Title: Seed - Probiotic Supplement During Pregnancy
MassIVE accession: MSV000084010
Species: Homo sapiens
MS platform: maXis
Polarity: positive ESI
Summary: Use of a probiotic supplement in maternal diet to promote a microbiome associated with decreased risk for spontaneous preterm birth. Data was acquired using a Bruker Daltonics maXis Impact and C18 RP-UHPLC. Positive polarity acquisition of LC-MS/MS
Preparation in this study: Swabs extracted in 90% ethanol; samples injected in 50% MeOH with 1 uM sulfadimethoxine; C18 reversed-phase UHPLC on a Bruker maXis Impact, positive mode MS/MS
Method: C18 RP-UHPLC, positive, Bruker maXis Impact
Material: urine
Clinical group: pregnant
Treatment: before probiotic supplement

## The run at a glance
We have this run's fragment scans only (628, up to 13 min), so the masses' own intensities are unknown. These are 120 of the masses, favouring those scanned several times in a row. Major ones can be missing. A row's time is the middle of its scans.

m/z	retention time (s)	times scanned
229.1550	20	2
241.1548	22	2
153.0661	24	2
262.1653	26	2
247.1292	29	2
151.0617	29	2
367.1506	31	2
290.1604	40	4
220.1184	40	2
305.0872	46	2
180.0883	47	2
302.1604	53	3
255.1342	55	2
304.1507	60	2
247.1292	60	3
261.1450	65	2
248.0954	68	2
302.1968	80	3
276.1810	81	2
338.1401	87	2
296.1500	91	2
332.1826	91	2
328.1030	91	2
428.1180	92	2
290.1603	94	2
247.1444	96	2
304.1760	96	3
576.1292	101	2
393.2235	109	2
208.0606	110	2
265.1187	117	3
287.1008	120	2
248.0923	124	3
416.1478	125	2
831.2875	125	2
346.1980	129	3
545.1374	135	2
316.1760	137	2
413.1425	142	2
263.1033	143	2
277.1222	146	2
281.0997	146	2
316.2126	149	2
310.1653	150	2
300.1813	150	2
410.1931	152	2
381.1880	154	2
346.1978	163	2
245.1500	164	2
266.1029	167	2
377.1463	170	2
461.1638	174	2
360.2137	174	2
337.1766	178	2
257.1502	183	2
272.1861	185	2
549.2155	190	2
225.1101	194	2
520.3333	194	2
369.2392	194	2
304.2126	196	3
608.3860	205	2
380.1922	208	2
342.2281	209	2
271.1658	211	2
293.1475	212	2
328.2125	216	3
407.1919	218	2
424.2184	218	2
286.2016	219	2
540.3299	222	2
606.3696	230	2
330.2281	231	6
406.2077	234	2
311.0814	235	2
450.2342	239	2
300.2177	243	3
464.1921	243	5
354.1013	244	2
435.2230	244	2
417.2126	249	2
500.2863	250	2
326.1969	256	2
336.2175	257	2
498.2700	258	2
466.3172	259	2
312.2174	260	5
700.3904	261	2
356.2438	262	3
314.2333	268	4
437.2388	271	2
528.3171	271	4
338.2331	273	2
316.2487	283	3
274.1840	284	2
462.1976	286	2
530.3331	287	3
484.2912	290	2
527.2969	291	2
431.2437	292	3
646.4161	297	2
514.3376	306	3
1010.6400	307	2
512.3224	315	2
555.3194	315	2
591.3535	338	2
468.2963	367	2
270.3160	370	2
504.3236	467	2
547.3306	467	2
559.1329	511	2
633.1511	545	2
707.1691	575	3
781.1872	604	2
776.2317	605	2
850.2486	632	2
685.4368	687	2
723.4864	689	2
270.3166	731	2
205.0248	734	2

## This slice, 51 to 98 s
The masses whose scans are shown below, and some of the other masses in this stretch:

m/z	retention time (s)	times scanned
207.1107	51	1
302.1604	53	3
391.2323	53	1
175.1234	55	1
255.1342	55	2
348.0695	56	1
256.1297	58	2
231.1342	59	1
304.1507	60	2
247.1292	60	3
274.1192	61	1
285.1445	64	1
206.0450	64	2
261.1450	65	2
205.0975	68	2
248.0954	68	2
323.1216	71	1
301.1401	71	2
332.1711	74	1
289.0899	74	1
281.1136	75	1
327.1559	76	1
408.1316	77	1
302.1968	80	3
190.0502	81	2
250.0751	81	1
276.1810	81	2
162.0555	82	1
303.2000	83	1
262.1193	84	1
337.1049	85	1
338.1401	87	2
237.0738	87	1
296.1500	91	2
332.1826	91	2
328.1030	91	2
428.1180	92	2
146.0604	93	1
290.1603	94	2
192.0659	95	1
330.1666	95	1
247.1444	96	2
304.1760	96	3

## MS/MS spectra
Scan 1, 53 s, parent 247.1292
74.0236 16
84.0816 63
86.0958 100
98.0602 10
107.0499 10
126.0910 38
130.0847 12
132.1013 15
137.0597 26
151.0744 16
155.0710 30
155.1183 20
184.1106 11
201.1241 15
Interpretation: C10H19N2O5+; most likely C10H18N2O5 as [M+H]+. No structure assigned.
Candidates for C10H18N2O5 [M+H]+, with the chance of each:
Asp-Ile, CCC(C)C(NC(=O)C(N)CC(=O)O)C(=O)O: 0.07
beta-Aspartylleucine, CC(C)CC(NC(=O)CC(N)C(=O)O)C(=O)O: 0.07
beta-Asp-Ile, CCC(C)C(NC(=O)CC(N)C(=O)O)C(=O)O: 0.05
something else: 0.81

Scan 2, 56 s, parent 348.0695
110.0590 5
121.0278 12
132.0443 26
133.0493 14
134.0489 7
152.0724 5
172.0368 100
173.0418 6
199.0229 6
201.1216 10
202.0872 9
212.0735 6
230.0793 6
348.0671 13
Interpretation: C14H15NNaO8+; most likely C14H15NO8 as [M+Na]+. No structure assigned.
Candidates for C14H15NO8 [M+Na]+, with the chance of each:
Dihyroxy-1H-indole glucuronide I, O=C(O)C1OC(Oc2cc3[nH]ccc3cc2O)C(O)C(O)C1O: 0.05
O=C(O)C1OC(OC2C=NOc3ccccc32)C(O)C(O)C1O (in silico): 0.05
something else: 0.90

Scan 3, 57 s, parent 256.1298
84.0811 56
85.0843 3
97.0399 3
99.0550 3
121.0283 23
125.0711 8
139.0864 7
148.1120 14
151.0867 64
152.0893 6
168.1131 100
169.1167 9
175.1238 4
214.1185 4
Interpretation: C11H18N3O4+; most likely C11H17N3O4 as [M+H]+. No structure assigned.
Candidates for C11H17N3O4 [M+H]+, with the chance of each:
CC(=O)NC(CCCCNC(=O)CC#N)C(=O)O (in silico): 0.20
[C-]#[N+]CC(=O)NCCCCC(NC(C)=O)C(=O)O (in silico): 0.03
something else: 0.77

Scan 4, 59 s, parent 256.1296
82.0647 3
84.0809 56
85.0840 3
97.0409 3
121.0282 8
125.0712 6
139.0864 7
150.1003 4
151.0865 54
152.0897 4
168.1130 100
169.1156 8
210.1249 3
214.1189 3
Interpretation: C11H18N3O4+; most likely C11H17N3O4 as [M+H]+. No structure assigned. Likely class: Carboxylic acids and derivatives.
Candidates for C11H17N3O4 [M+H]+, with the chance of each:
CC(=O)NC(CCCCNC(=O)CC#N)C(=O)O (in silico): 0.20
[C-]#[N+]CC(=O)NCCCCC(NC(C)=O)C(=O)O (in silico): 0.03
something else: 0.77

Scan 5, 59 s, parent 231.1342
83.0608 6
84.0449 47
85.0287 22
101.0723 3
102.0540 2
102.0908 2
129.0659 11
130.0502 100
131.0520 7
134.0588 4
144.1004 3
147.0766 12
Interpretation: C10H19N2O4+; most likely C10H18N2O4 as [M+H]+. No structure assigned. Likely class: Carboxylic acids and derivatives.
Candidates for C10H18N2O4 [M+H]+, with the chance of each:
valerylglutamine, CCCCC(=O)NC(CCC(N)=O)C(=O)O: 0.21
isovalerylglutamine, CC(C)CC(=O)NC(CCC(N)=O)C(=O)O: 0.06
something else: 0.73

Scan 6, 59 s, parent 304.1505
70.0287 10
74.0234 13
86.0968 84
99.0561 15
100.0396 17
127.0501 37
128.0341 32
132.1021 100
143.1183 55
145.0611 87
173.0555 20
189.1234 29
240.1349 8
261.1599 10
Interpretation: C12H22N3O6+; most likely C12H21N3O6 as [M+H]+. No structure assigned. Likely class: Polypeptides.
Candidates for C12H21N3O6 [M+H]+, with the chance of each:
Asp-Gly-Leu, CC(C)CC(NC(=O)CNC(=O)C(N)CC(=O)O)C(=O)O: 0.16
Asp-Gly-Ile, CCC(C)C(NC(=O)CNC(=O)C(N)CC(=O)O)C(=O)O: 0.09
something else: 0.75

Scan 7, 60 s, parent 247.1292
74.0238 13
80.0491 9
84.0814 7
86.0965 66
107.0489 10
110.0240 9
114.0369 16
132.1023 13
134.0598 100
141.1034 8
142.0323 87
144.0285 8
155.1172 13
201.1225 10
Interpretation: Best ion formula, uncertain: C10H19N2O5+.

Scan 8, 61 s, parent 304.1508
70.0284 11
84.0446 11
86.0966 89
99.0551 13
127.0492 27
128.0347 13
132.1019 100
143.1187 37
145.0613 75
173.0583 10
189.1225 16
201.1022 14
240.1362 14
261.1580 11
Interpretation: C12H22N3O6+; most likely C12H21N3O6 as [M+H]+. No structure assigned.
Candidates for C12H21N3O6 [M+H]+, with the chance of each:
Asp-Gly-Leu, CC(C)CC(NC(=O)CNC(=O)C(N)CC(=O)O)C(=O)O: 0.16
Asp-Gly-Ile, CCC(C)C(NC(=O)CNC(=O)C(N)CC(=O)O)C(=O)O: 0.09
something else: 0.75

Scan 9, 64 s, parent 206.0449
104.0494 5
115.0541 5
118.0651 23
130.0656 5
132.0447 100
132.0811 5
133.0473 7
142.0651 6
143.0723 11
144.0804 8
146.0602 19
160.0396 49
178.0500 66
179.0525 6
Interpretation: Level 3: C10H7NO4 | [M+H]+ | xanthurenic acid or isomer | O=C(O)c1cc(O)c2cccc(O)c2n1

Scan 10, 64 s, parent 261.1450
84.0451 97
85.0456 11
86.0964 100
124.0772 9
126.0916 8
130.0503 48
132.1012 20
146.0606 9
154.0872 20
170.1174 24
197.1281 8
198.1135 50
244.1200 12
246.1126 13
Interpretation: Likely gamma-Glutamylleucine, CC(C)CC(NC(=O)CCC(N)C(=O)O)C(=O)O or a close isomer (C11H20N2O5, [M+H]+). Likely class: Carboxylic acids and derivatives.
Candidates for C11H20N2O5 [M+H]+, with the chance of each:
gamma-Glutamylleucine, CC(C)CC(NC(=O)CCC(N)C(=O)O)C(=O)O: 0.46
gamma-Glu-Ile, CCC(C)C(NC(=O)CCC(N)C(=O)O)C(=O)O: 0.05
CC(C)CC(NC(CCC(N)=O)C(=O)O)C(=O)O: 0.04
Glu-Leu, CC(C)CC(NC(=O)C(N)CCC(=O)O)C(=O)O: 0.03
something else: 0.42

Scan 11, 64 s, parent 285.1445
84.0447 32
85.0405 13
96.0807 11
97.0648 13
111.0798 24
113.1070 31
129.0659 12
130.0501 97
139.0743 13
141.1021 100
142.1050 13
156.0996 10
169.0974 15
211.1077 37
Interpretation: Best ion formula, uncertain: C13H21N2O5+.

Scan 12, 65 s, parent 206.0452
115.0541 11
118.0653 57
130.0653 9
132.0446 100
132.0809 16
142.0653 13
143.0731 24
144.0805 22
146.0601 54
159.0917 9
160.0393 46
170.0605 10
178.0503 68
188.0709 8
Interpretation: C10H8NO4+; most likely C10H7NO4 as [M+H]+. No structure assigned.
Candidates for C10H7NO4 [M+H]+, with the chance of each:
xanthurenic acid, O=C(O)c1cc(O)c2cccc(O)c2n1: 0.24
3-hydroxykynurenic acid, O=C(O)c1[nH]c2ccccc2c(=O)c1O: 0.03
something else: 0.73

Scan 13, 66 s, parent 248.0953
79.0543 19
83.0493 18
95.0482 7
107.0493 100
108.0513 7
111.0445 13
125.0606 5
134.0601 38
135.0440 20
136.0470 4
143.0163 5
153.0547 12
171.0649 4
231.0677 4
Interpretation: Best ion formula, uncertain: C10H18NO4S+.

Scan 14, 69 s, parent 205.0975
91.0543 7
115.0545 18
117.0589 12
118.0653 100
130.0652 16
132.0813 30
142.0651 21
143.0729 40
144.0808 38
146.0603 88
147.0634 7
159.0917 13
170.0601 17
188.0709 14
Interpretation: Level 2: Tryptophan | C11H12N2O2 | [M+H]+ | c1ccc2c(CC(N)C(=O)O)c[nH]c2c1

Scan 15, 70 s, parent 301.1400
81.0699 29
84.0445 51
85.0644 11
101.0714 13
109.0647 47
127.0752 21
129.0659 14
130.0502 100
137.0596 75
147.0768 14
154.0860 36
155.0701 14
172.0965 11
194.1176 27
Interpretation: C13H21N2O6+; most likely C13H20N2O6 as [M+H]+. No structure assigned.

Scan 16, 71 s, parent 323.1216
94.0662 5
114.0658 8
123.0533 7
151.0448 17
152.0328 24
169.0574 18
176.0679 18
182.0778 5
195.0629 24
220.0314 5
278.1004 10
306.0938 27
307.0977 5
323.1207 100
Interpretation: Comes out with scan 15, and the two masses fit one molecule, C13H20N2O6, as [M+H]+ there and [M+Na]+ here. That would make the ion C13H20N2NaO6+.

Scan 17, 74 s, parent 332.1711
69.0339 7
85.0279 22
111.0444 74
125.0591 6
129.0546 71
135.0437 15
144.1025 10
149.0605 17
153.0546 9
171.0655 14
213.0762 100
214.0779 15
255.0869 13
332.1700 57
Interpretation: Likely the lipid CAR 8:2;O3 (C15H25NO7, [M+H]+).

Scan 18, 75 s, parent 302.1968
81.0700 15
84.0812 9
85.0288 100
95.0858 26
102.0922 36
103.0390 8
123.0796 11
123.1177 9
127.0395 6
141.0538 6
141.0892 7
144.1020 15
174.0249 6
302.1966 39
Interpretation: Fragments are those of a acylcarnitine. Mass fits CAR 8:1;O, C15H27NO5, as [M+H]+. The places of the oxygens and of any double bond are not determined.

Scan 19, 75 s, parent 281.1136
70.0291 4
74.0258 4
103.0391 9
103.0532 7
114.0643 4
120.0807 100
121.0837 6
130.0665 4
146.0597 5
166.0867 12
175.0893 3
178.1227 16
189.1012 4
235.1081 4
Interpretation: Tentatively beta-aspartyl-phenylalanine, NC(CC(=O)NC(Cc1ccccc1)C(=O)O)C(=O)O (C13H16N2O5, [M+H]+).
Candidates for C13H16N2O5 [M+H]+, with the chance of each:
beta-aspartyl-phenylalanine, NC(CC(=O)NC(Cc1ccccc1)C(=O)O)C(=O)O: 0.52
Asp-Phe, NC(CC(=O)O)C(=O)NC(Cc1ccccc1)C(=O)O: 0.06
something else: 0.42

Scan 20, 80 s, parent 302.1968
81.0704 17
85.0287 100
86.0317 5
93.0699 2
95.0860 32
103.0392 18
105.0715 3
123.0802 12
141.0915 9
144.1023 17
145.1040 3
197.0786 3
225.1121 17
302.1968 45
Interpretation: CAR 8:1;O, C15H27NO5, [M+H]+; acylcarnitine by its class-specific fragments.

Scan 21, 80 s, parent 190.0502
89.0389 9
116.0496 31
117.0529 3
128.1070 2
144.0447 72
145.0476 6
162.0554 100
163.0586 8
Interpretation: C10H7NO3, seen as [M+H]+. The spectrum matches Kynurenic acid, O=C(O)c1cc(=O)c2ccccc2[nH]1 (MSI level 2). Could also be 1-oxo-1,2-dihydroisoquinoline-3-carboxylic acid (O=C(O)c1cc2ccccc2c(=O)[nH]1).

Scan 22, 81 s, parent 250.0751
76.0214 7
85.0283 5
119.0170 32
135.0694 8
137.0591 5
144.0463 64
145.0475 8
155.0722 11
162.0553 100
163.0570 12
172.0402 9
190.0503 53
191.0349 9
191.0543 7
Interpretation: The ion is C9H16NO5S+. A better scan would help confirm this.

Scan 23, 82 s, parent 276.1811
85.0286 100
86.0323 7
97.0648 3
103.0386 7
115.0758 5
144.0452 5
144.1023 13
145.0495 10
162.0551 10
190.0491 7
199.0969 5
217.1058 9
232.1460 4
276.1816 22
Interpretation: [M+H]+ of CAR 6:0;O, C13H25NO5 (rule-based lipid annotation).

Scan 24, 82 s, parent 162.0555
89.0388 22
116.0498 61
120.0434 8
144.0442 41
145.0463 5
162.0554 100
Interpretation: The ion is C9H8NO2+. May be an in-source fragment.

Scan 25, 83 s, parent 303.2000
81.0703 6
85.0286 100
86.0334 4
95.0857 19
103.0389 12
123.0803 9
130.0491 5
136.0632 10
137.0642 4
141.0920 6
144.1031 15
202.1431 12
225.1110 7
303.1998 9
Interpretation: A weak lead: CAR 8:1;O, C15H27NO5, [M+H]+. What was isolated is the M+1 isotope of that ion.

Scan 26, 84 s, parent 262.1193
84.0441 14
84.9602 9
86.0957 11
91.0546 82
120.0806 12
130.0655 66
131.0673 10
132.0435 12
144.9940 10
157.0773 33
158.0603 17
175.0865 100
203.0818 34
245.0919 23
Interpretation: The ion is C13H16N3O3+.
Candidates for C13H12N2O3 [M+NH4]+, with the chance of each:
1-acetyl-3-benzylidenepiperazine-2,5-dione, CC(=O)N1CC(=O)NC(=Cc2ccccc2)C1=O: 0.15
something else: 0.85

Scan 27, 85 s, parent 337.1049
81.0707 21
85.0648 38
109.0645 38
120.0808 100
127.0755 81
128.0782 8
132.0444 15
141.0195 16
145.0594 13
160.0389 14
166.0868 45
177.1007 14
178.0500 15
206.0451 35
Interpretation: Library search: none. Formula: undetermined. By mass alone: 166.0868 C9H12NO2+, 127.0755 C7H11O2+, 120.0808 C8H10N+, 109.0645 C7H9O+, 85.0648 C5H9O+. Often a marker: 120.0808 (phenylalanine immonium); isomers are possible.

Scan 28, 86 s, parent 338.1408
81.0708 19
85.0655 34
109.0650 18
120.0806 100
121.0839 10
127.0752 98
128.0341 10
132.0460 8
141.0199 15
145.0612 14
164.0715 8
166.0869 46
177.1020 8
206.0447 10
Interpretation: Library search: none. Formula: undetermined. By mass alone: 166.0869 C9H12NO2+, 128.0341 C5H6NO3+, 127.0752 C7H11O2+, 120.0806 C8H10N+, 109.0650 C7H9O+. Often a marker: 120.0806 (phenylalanine immonium); isomers are possible.

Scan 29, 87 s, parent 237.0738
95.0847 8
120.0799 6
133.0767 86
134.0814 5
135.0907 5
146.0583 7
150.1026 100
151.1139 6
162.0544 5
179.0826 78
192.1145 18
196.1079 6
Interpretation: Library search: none. Formula: undetermined. By mass alone: 133.0767 C8H9N2+.

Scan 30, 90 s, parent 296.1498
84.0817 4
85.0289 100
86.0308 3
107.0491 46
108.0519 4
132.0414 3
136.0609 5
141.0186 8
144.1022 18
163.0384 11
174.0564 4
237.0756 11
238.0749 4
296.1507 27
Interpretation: The ion is C15H22NO5+. Likely class: Fatty Acyls.
Candidates for C15H21NO5 [M+H]+, with the chance of each:
4-hydroxyphenylacetoylcarnitine, C[N+](C)(C)CC(CC(=O)[O-])OC(=O)Cc1ccc(O)cc1: 0.28
C[N+](C)(C)CC(CC(=O)[O-])OC(=O)Cc1cccc(O)c1 (in silico): 0.03
something else: 0.69

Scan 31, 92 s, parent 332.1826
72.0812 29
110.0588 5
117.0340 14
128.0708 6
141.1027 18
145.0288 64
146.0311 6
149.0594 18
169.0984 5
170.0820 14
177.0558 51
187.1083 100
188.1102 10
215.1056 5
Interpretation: C14H26N3O6+; most likely C14H25N3O6 as [M+H]+. No structure assigned.
Candidates for C14H25N3O6 [M+H]+, with the chance of each:
CC(C)C(NC(=O)C(NC(=O)CC(N)C(=O)O)C(C)C)C(=O)O (in silico): 0.14
Asp-Val-Val, CC(C)C(NC(=O)C(NC(=O)C(N)CC(=O)O)C(C)C)C(=O)O: 0.12
something else: 0.74

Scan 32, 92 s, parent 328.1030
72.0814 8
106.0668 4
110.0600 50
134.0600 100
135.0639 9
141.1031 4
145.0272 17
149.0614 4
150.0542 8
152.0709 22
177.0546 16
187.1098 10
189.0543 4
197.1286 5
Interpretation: C14H18NO8+; most likely C14H17NO8 as [M+H]+. No structure assigned. A better scan would help confirm this.
Candidates for C14H17NO8 [M+H]+, with the chance of each:
CC(=O)Nc1ccccc1OC1OC(C(=O)O)C(O)C(O)C1O: 0.22
Acetaminophen glucuronide, CC(=O)Nc1ccc(OC2OC(C(=O)O)C(O)C(O)C2O)cc1: 0.17
something else: 0.61

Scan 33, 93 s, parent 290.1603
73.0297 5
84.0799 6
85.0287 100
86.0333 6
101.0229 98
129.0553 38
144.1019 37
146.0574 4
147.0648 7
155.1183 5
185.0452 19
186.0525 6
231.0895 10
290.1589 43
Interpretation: acylcarnitine; CAR 6:1;O2; C13H23NO6; [M+H]+. The places of the oxygens and of any double bond are not determined.

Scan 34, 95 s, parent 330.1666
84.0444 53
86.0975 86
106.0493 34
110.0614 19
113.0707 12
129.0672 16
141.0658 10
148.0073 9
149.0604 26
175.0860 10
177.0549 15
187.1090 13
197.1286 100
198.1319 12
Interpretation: C14H24N3O6+; most likely C14H23N3O6 as [M+H]+. No structure assigned.

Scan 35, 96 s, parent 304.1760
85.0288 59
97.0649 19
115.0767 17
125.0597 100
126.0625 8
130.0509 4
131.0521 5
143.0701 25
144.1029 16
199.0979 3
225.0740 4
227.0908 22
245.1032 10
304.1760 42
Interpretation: Lipid: CAR 7:1;O2 (C14H25NO6, [M+H]+). Only the carbons, unsaturation and extra oxygens of the chain are known.

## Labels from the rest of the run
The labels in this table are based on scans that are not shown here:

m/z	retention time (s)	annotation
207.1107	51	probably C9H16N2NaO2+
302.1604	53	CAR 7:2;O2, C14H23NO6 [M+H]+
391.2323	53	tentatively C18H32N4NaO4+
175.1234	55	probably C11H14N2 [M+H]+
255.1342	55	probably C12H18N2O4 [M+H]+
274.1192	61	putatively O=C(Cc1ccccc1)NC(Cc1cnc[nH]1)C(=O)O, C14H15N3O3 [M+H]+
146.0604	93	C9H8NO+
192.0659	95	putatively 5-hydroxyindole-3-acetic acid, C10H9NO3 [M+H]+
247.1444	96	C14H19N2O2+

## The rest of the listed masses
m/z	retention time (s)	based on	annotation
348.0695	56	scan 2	probably C14H15NO8 [M+Na]+
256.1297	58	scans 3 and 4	probably C11H17N3O4 [M+H]+
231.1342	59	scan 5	probably C10H18N2O4 [M+H]+
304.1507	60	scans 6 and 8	probably C12H21N3O6 [M+H]+
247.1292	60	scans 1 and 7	probably C10H18N2O5 [M+H]+
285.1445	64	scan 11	tentatively C13H21N2O5+
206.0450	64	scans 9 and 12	tentatively xanthurenic acid or an isomer, C10H7NO4 [M+H]+
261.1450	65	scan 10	likely gamma-Glutamylleucine or an isomer, C11H20N2O5 [M+H]+
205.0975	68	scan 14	putatively Tryptophan, C11H12N2O2 [M+H]+
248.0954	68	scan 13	tentatively C10H18NO4S+
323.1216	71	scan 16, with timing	probably [M+Na]+ of the molecule that gives 301.1401 (C13H20N2O6)
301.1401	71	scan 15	probably C13H20N2O6 [M+H]+
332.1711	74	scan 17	likely CAR 8:2;O3, C15H25NO7 [M+H]+
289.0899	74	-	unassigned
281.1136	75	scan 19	tentatively beta-aspartyl-phenylalanine, C13H16N2O5 [M+H]+
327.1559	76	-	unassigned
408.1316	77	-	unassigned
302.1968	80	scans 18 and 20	CAR 8:1;O, C15H27NO5 [M+H]+
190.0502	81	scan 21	putatively Kynurenic acid or an isomer, C10H7NO3 [M+H]+
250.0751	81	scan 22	probably C9H16NO5S+
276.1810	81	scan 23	CAR 6:0;O, C13H25NO5 [M+H]+
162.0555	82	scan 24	C9H8NO2+
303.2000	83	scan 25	perhaps an isotope peak of C15H28NO5+
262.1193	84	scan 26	C13H16N3O3+
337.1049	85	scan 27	unassigned
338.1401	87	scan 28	unassigned
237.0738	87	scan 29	unassigned
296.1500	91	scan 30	C15H22NO5+
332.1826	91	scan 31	probably C14H25N3O6 [M+H]+
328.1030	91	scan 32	probably C14H17NO8 [M+H]+
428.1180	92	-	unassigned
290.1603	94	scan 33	CAR 6:1;O2, C13H23NO6 [M+H]+
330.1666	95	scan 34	probably C14H23N3O6 [M+H]+
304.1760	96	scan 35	CAR 7:1;O2, C14H25NO6 [M+H]+

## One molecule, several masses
- At 71 s, 2 masses probably come from one molecule, C13H20N2O6: 301.1401 [M+H]+ and 323.1216 [M+Na]+.